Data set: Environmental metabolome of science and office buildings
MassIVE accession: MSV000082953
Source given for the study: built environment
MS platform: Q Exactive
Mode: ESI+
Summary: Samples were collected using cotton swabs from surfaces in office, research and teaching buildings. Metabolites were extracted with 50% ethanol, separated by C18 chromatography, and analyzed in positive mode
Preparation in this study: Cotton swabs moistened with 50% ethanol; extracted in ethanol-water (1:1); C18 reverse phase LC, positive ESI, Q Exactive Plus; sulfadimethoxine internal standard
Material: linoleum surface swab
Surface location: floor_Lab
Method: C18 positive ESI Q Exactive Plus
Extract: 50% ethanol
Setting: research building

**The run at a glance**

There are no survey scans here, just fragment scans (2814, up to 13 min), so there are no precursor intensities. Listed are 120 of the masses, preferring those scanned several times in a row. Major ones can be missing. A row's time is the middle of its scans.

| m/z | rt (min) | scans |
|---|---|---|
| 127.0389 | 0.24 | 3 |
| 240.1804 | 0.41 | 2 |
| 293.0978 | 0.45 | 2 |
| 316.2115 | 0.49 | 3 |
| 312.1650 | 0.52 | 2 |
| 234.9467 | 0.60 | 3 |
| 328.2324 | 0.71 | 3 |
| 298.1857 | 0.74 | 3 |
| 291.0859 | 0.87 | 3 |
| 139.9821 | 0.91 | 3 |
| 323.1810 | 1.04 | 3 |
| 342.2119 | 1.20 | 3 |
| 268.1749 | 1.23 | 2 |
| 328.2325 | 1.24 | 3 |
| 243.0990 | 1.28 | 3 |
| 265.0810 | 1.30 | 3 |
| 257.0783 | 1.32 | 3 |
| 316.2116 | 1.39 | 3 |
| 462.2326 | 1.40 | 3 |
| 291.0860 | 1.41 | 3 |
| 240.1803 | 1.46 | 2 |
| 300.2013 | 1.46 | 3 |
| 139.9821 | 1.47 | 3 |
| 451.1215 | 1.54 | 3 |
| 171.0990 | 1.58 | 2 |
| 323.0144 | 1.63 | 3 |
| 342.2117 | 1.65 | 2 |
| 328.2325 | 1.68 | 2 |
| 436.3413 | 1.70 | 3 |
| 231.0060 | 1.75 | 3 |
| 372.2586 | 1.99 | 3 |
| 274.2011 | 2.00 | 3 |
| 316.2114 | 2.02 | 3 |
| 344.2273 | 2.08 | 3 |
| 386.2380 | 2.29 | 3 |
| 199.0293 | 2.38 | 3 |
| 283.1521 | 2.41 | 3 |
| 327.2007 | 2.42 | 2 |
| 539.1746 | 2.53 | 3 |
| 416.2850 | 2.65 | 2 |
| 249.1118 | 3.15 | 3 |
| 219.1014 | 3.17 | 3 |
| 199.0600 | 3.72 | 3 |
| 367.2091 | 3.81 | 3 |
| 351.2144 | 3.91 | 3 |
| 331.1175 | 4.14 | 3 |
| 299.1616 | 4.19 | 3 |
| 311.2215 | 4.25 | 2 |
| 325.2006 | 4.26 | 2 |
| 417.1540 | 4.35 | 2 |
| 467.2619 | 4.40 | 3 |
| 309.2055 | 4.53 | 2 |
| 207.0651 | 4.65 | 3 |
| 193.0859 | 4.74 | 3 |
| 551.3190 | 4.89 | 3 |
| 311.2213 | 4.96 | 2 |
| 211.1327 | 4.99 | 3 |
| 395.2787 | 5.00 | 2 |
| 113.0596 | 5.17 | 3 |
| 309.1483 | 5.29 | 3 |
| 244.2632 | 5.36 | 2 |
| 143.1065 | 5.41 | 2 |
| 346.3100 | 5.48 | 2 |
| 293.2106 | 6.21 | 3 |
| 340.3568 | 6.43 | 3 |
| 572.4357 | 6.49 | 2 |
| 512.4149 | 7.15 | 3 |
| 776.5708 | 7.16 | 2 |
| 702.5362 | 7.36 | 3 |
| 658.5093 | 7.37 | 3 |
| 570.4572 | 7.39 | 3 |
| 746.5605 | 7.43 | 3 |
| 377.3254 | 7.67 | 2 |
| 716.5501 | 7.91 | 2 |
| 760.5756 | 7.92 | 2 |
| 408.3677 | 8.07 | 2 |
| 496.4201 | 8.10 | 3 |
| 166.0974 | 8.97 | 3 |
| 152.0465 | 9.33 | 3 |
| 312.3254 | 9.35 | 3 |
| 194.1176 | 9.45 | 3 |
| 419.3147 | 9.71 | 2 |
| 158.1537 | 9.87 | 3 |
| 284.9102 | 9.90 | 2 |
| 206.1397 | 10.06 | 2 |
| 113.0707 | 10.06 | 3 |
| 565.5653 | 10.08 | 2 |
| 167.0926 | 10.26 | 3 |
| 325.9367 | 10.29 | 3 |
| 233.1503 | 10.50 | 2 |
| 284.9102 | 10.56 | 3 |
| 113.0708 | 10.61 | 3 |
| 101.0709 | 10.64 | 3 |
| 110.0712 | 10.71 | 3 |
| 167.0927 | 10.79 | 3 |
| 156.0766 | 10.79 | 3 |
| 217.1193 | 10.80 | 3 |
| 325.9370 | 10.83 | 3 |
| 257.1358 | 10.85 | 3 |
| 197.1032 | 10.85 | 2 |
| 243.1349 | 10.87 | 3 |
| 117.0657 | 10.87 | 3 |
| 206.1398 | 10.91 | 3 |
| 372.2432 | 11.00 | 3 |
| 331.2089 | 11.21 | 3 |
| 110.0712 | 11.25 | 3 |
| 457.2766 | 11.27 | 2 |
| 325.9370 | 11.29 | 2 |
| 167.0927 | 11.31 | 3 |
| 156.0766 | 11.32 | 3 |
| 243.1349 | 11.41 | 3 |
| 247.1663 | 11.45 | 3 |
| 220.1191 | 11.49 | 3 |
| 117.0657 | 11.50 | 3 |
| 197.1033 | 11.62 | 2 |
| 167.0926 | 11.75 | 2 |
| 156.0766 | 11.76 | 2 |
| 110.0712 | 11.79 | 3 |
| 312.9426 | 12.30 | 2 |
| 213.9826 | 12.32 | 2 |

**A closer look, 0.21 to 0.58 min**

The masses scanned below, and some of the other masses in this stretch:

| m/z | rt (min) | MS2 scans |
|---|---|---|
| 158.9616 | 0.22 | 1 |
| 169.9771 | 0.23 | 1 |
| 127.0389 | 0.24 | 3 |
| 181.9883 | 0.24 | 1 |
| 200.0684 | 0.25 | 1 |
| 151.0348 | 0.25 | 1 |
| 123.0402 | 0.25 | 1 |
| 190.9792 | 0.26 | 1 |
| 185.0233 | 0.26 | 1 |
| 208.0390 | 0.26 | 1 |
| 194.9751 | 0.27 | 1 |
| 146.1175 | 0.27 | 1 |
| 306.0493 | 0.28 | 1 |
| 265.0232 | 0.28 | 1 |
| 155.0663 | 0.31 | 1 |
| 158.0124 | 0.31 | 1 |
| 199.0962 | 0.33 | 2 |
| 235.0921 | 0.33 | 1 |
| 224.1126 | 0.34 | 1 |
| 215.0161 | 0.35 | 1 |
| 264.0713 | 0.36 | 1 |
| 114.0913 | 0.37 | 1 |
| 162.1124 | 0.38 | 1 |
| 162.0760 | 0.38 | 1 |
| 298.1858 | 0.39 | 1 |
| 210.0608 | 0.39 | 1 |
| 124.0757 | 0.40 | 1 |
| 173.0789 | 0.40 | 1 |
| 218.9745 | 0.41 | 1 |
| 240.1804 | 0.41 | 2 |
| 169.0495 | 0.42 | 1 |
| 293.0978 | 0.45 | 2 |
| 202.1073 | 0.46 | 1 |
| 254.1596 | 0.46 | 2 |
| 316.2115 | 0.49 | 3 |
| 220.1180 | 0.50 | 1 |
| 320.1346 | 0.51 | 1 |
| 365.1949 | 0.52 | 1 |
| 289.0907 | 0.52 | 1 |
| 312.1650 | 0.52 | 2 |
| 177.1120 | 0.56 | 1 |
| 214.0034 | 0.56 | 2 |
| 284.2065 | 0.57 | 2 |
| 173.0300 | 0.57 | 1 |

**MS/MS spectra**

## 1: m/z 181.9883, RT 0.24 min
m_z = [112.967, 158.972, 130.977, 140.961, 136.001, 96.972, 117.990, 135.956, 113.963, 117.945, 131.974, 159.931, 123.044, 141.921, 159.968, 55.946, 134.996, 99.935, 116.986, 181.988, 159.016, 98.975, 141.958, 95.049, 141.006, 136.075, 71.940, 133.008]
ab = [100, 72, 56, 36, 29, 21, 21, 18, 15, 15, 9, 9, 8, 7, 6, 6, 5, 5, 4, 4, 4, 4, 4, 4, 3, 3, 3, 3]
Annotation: Reads as inorganic or metal-containing ion. A better scan would help confirm this.

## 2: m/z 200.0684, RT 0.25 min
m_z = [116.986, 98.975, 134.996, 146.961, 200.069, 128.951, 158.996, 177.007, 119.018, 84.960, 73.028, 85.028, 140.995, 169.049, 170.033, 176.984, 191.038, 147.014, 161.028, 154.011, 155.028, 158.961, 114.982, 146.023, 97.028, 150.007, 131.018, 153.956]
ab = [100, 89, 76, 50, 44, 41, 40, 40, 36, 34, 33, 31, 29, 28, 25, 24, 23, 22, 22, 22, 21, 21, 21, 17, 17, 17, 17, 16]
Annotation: Probably not a sample metabolite as such: calcium adduct ion, CaC4H15N3O2Na+.

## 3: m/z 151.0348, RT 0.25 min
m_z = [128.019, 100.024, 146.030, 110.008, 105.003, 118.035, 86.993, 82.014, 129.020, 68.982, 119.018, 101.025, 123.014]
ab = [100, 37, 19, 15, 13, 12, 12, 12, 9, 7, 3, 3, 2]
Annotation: Probably not a sample metabolite as such: magnesium adduct ion, MgC5H7N2O2+.

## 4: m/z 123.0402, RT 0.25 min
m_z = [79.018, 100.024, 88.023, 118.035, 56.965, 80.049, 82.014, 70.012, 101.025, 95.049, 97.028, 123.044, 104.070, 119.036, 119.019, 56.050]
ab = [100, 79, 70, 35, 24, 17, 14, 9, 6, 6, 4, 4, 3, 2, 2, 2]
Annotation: Probably not a sample metabolite as such: magnesium adduct ion, MgC4H7N2O+. A better scan would help confirm this.

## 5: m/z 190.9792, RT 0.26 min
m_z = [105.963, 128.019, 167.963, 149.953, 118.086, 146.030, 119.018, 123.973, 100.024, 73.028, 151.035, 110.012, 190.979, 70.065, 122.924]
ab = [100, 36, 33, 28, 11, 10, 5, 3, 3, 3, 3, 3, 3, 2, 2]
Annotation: Reads as inorganic or metal-containing ion.

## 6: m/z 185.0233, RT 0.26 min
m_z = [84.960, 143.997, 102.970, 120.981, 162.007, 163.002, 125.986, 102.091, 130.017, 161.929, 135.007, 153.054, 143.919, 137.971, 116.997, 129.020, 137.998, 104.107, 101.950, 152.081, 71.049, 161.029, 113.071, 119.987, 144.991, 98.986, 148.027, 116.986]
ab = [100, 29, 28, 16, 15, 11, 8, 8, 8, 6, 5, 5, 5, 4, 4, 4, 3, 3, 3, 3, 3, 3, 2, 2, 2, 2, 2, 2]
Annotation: Probably not a sample metabolite as such: calcium adduct ion, CaC5H9N2O3+.

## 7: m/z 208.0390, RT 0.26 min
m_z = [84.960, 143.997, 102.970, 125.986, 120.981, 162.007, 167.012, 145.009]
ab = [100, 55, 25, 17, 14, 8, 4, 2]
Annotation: Probably not a sample metabolite as such: calcium adduct ion, CaC7H10N3O2+.

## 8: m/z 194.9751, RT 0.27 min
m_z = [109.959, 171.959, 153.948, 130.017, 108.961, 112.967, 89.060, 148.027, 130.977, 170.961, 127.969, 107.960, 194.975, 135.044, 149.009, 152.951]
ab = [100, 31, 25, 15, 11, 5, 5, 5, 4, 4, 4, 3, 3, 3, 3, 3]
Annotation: Reads as inorganic or metal-containing ion.

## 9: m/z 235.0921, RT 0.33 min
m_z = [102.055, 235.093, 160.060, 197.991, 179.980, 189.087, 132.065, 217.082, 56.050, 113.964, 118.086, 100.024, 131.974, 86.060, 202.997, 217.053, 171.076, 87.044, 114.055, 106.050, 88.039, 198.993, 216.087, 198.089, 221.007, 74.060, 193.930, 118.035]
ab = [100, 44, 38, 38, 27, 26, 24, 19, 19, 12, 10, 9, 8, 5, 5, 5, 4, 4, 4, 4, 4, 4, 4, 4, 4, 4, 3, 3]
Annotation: Ion C8H15N2O6+, likely [M+H]+ of C8H14N2O6; structure open. Likely class: Carboxylic acids and derivatives.
Peak assignments:
- 235.093 precursor
- 217.082 C8H13N2O5+ (loss of H2O)
- 189.087 C7H13N2O4+ (loss of CH2O2)
- 171.076 C7H11N2O3+ (loss of CH2O2 + H2O)
- 160.060 C6H10NO4+ (loss of C2H5NO2)
- 132.065 C5H10NO3+
- 118.086 C5H12NO2+
- 114.055 C5H8NO2+
- 106.050 C3H8NO3+
- 102.055 C4H8NO2+
- 88.039 C3H6NO2+
- 87.044 C4H7O2+
- 86.060 C4H8NO+
- 56.050 C3H6N+
Possible structures for C8H14N2O6 [M+H]+ (probability):
- Ethylenediaminetriacetic acid, O=C(O)CNCCN(CC(=O)O)CC(=O)O 35%
- O=CC(O)N(CCNCC(=O)O)CC(=O)O 4%
- not listed 61%

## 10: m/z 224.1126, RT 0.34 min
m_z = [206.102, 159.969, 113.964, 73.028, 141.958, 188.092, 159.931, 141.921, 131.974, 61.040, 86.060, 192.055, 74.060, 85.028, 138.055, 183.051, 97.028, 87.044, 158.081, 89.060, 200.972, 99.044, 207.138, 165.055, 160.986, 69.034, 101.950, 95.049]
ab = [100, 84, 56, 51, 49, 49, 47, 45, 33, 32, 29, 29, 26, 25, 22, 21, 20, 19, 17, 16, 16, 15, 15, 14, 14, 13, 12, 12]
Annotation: Ion C8H18NO6+, likely [M+H]+ of C8H17NO6; structure open.

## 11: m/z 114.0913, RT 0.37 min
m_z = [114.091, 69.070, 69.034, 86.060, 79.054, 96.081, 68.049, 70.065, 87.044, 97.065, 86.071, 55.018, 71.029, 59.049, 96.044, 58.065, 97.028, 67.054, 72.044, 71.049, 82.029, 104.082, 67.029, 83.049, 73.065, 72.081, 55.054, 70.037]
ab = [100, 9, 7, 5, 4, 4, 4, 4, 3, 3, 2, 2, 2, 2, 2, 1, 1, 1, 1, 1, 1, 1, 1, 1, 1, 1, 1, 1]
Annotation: Composition C6H12NO+; not identified further.
Peak assignments:
- 114.091 precursor
- 97.065 C6H9O+ (loss of NH3)
- 96.081 C6H10N+ (loss of H2O)
- 86.060 C4H8NO+ (loss of C2H4)
- 83.049 C5H7O+ (loss of CH5N)
- 79.054 C6H7+ (loss of H2O + NH3)
- 73.065 C4H9O+ (loss of C2H3N)
- 72.081 C4H10N+ (loss of C2H2O)
- 72.044 C3H6NO+ (loss of C3H6)
- 71.049 C4H7O+ (loss of C2H5N)
- 70.065 C4H8N+ (loss of C2H4O)
- 69.070 C5H9+ (loss of CH3NO)
- 69.034 C4H5O+ (loss of C2H7N)
- 68.049 C4H6N+ (loss of C2H6O)
- 67.054 C5H7+ (loss of CH5NO)
- 59.049 C3H7O+ (loss of C3H5N)
- 58.065 C3H8N+ (loss of C3H4O)
- 55.054 C4H7+ (loss of C2H5NO)
- 55.018 C3H3O+ (loss of C3H9N)

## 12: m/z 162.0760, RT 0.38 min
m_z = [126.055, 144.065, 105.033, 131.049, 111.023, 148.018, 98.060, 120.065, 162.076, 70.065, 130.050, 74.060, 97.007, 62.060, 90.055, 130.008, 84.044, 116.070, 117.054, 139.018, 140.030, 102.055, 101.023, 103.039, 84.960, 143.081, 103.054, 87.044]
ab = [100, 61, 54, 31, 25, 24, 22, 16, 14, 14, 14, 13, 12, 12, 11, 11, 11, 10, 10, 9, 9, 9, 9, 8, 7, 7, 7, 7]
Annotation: Ion C6H12NO4+, likely [M+H]+ of C6H11NO4; structure open.
Peak assignments:
- 162.076 precursor
- 144.065 C6H10NO3+ (loss of H2O)
- 130.050 C5H8NO3+ (loss of CH4O)
- 126.055 C6H8NO2+ (loss of 2 H2O)
- 120.065 C4H10NO3+ (loss of C2H2O)
- 117.054 C5H9O3+ (loss of CH3NO)
- 116.070 C5H10NO2+ (loss of CH2O2)
- 103.039 C4H7O3+ (loss of C2H5NO)
- 102.055 C4H8NO2+ (loss of C2H4O2)
- 101.023 C4H5O3+ (loss of C2H7NO)
- 98.060 C5H8NO+ (loss of CH2O2 + H2O)
- 90.055 C3H8NO2+ (loss of C3H4O2)
- 87.044 C4H7O2+ (loss of C2H5NO2)
- 84.044 C4H6NO+ (loss of C2H6O3)
- 74.060 C3H8NO+ (loss of C3H4O3)
- 70.065 C4H8N+ (loss of C2H4O4)
- 62.060 C2H8NO+

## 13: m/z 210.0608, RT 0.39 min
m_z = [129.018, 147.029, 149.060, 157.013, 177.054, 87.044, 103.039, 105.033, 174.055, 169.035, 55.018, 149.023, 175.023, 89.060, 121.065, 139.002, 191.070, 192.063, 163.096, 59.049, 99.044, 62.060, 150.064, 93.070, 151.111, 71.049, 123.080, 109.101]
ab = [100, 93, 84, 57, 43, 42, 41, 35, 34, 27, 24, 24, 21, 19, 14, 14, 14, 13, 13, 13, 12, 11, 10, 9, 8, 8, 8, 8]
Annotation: Ion C6H12NO7+, likely [M+NH4]+ of C6H8O7; structure open.
Peak assignments:
- 175.023 C6H7O6+ (loss of H2O + NH3)
- 169.035 C4H9O7+ (loss of C2H3N)
- 157.013 C6H5O5+ (loss of 2 H2O + NH3)
- 147.029 C5H7O5+ (loss of CH5NO2)
- 129.018 C5H5O4+
- 103.039 C4H7O3+
- 99.044 C5H7O2+
- 89.060 C4H9O2+
- 87.044 C4H7O2+
- 71.049 C4H7O+
- 59.049 C3H7O+
- 55.018 C3H3O+
Possible structures for C6H8O7 [M+NH4]+ (probability):
- Citric acid, O=C(O)CC(O)(CC(=O)O)C(=O)O 28%
- 1-hydroxypropane-1,1,3-tricarboxylic acid, O=C(O)CCC(O)(C(=O)O)C(=O)O 6%
- 2-(dioxiran-3-ylmethyl)-2-hydroxybutanedioic acid, O=C(O)CC(O)(CC1OO1)C(=O)O 3%
- not listed 63%

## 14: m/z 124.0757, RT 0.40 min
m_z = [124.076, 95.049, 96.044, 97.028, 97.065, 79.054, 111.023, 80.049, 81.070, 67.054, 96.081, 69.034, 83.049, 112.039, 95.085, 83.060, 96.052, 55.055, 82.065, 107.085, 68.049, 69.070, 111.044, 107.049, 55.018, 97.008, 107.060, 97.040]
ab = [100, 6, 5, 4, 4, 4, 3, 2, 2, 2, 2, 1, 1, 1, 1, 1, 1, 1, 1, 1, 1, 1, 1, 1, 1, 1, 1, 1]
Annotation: Composition C7H10NO+; not identified further.
Peak assignments:
- 124.076 precursor
- 107.049 C7H7O+ (loss of NH3)
- 97.065 C6H9O+ (loss of HCN)
- 96.081 C6H10N+ (loss of CO)
- 96.044 C5H6NO+ (loss of C2H4)
- 95.049 C6H7O+ (loss of CH3N)
- 83.049 C5H7O+ (loss of C2H3N)
- 82.065 C5H8N+ (loss of C2H2O)
- 81.070 C6H9+ (loss of HNCO)
- 80.049 C5H6N+ (loss of C2H4O)
- 79.054 C6H7+ (loss of CH3NO)
- 69.070 C5H9+ (loss of C2HNO)
- 69.034 C4H5O+ (loss of C3H5N)
- 68.049 C4H6N+ (loss of C3H4O)
- 67.054 C5H7+ (loss of C2H3NO)
- 55.055 C4H7+ (loss of C3H3NO)
- 55.018 C3H3O+ (loss of C4H7N)

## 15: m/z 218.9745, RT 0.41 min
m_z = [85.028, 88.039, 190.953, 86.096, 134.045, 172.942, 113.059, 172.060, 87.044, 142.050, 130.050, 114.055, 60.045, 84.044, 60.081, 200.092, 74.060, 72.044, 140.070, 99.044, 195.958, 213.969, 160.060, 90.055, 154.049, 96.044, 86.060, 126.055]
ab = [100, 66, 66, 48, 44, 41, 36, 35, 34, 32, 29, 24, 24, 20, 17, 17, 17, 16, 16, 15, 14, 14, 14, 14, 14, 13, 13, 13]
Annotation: No confident formula. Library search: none.

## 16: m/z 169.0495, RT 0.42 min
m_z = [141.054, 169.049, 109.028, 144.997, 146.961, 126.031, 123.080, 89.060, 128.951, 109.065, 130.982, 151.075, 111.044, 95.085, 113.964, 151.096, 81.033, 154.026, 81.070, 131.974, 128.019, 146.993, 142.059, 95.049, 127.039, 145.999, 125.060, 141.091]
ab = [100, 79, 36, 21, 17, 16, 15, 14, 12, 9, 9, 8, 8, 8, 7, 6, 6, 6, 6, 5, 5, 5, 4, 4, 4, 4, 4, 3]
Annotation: Ion C8H9O4+, likely [M+H]+ of C8H8O4; structure open.
Peak assignments:
- 169.049 precursor
- 141.054 C7H9O3+ (loss of CO)
- 127.039 C6H7O3+ (loss of C2H2O)
- 126.031 C6H6O3+•
- 111.044 C6H7O2+ (loss of C2H2O2)
- 109.028 C6H5O2+ (loss of C2H4O2)
- 95.049 C6H7O+ (loss of C2H2O3)
- 81.070 C6H9+ (loss of C2O4)
- 81.033 C5H5O+ (loss of C3H4O3)
Possible structures for C8H8O4 [M+H]+ (probability):
- 2,6-Dimethoxyquinone, COC1=CC(=O)C=C(OC)C1=O 9%
- 2,5-dihydroxy-4-methoxybenzaldehyde, COc1cc(O)c(C=O)cc1O 5%
- not listed 86%

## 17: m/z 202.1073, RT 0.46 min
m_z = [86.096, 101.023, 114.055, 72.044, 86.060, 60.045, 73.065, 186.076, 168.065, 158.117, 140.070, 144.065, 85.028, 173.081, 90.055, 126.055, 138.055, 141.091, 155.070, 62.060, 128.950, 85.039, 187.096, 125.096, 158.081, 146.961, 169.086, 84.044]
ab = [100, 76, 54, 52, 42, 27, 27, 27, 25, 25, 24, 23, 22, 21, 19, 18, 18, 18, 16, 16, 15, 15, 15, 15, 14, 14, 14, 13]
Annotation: Best ion formula, uncertain: C9H16NO4+.
Peak assignments:
- 186.076 C8H12NO4+ (loss of CH4)
- 173.081 C8H13O4+ (loss of CH3N)
- 168.065 C8H10NO3+
- 158.117 C8H16NO2+ (loss of CO2)
- 158.081 C7H12NO3+ (loss of C2H4O)
- 155.070 C8H11O3+ (loss of CH5NO)
- 144.065 C6H10NO3+ (loss of C3H6O)
- 141.091 C8H13O2+ (loss of CH3NO2)
- 140.070 C7H10NO2+ (loss of C2H6O2)
- 138.055 C7H8NO2+
- 126.055 C6H8NO2+ (loss of C3H8O2)
- 125.096 C8H13O+ (loss of CH3NO3)
- 114.055 C5H8NO2+ (loss of C4H8O2)
- 101.023 C4H5O3+
- 90.055 C3H8NO2+
- 86.096 C5H12N+
- 86.060 C4H8NO+
- 85.028 C4H5O2+
- 84.044 C4H6NO+
- 73.065 C4H9O+
- 72.044 C3H6NO+
- 62.060 C2H8NO+
- 60.045 C2H6NO+

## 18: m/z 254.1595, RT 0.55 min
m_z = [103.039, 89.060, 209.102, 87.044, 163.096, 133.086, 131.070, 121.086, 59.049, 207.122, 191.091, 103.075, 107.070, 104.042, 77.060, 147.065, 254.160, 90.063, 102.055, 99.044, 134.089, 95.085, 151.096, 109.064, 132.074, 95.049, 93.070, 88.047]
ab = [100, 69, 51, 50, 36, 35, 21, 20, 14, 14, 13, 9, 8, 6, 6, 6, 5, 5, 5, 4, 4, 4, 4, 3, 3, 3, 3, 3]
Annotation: Ion C10H24NO6+, likely [M+NH4]+ of C10H20O6; structure open.
Peak assignments:
- 254.160 precursor
- 209.102 C8H17O6+ (loss of C2H7N)
- 207.122 C9H19O5+ (loss of CH5NO)
- 191.091 C8H15O5+
- 163.096 C7H15O4+ (loss of C3H9NO2)
- 133.086 C6H13O3+
- 131.070 C6H11O3+
- 121.086 C5H13O3+
- 107.070 C4H11O3+
- 103.075 C5H11O2+
- 103.039 C4H7O3+
- 89.060 C4H9O2+
- 87.044 C4H7O2+
- 77.060 C3H9O2+
- 59.049 C3H7O+

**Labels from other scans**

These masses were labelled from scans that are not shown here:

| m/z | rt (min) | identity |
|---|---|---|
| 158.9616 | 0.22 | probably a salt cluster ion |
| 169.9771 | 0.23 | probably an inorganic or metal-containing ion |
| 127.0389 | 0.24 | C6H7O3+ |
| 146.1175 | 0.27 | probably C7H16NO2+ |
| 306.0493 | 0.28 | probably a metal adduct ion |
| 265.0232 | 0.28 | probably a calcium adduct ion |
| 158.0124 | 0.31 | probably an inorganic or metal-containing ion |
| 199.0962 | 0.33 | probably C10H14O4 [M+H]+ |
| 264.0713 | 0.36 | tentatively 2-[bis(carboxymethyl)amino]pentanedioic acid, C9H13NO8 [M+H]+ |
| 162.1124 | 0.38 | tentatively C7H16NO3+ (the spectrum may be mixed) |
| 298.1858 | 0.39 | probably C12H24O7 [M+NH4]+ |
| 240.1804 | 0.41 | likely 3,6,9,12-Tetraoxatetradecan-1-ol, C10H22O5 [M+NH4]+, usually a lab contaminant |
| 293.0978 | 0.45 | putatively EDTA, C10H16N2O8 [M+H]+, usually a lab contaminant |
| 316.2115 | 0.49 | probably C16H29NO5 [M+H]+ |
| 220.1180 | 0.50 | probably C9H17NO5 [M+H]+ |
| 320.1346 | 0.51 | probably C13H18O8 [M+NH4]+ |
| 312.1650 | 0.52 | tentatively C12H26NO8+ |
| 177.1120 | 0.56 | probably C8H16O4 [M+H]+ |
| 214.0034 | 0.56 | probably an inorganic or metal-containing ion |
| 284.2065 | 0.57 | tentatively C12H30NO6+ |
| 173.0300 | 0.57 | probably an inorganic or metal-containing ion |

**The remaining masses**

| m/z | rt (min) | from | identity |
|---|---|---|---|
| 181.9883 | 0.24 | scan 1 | probably an inorganic or metal-containing ion |
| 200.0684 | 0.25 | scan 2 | probably a calcium adduct ion |
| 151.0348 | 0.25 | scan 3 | probably a magnesium adduct ion |
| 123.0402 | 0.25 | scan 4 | probably a magnesium adduct ion |
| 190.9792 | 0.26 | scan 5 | probably an inorganic or metal-containing ion |
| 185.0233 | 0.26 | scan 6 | probably a calcium adduct ion |
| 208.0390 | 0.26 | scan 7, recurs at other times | probably a calcium adduct ion (perhaps background, or a peak's tail) |
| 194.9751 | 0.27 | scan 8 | probably an inorganic or metal-containing ion |
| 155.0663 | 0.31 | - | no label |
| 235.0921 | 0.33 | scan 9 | probably C8H14N2O6 [M+H]+ |
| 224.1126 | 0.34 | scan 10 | probably C8H17NO6 [M+H]+ |
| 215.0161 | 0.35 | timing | probably [M+Na]+ of the molecule that gives 210.0608 (C6H8O7) |
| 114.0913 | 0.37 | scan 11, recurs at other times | C6H12NO+ (perhaps background, or a peak's tail) |
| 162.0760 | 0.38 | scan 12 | probably C6H11NO4 [M+H]+ |
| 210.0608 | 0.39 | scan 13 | probably C6H8O7 [M+NH4]+ |
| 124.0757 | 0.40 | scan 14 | C7H10NO+ |
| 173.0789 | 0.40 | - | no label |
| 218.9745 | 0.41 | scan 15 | no label |
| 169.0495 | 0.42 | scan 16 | probably C8H8O4 [M+H]+ |
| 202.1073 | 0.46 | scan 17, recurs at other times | tentatively C9H16NO4+ (perhaps background, or a peak's tail) |
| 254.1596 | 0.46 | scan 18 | probably C10H20O6 [M+NH4]+ |
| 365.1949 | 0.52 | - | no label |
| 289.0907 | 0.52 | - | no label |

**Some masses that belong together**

- At 0.39 min, 2 masses probably come from one molecule, C6H8O7: 210.0608 [M+NH4]+ and 215.0161 [M+Na]+.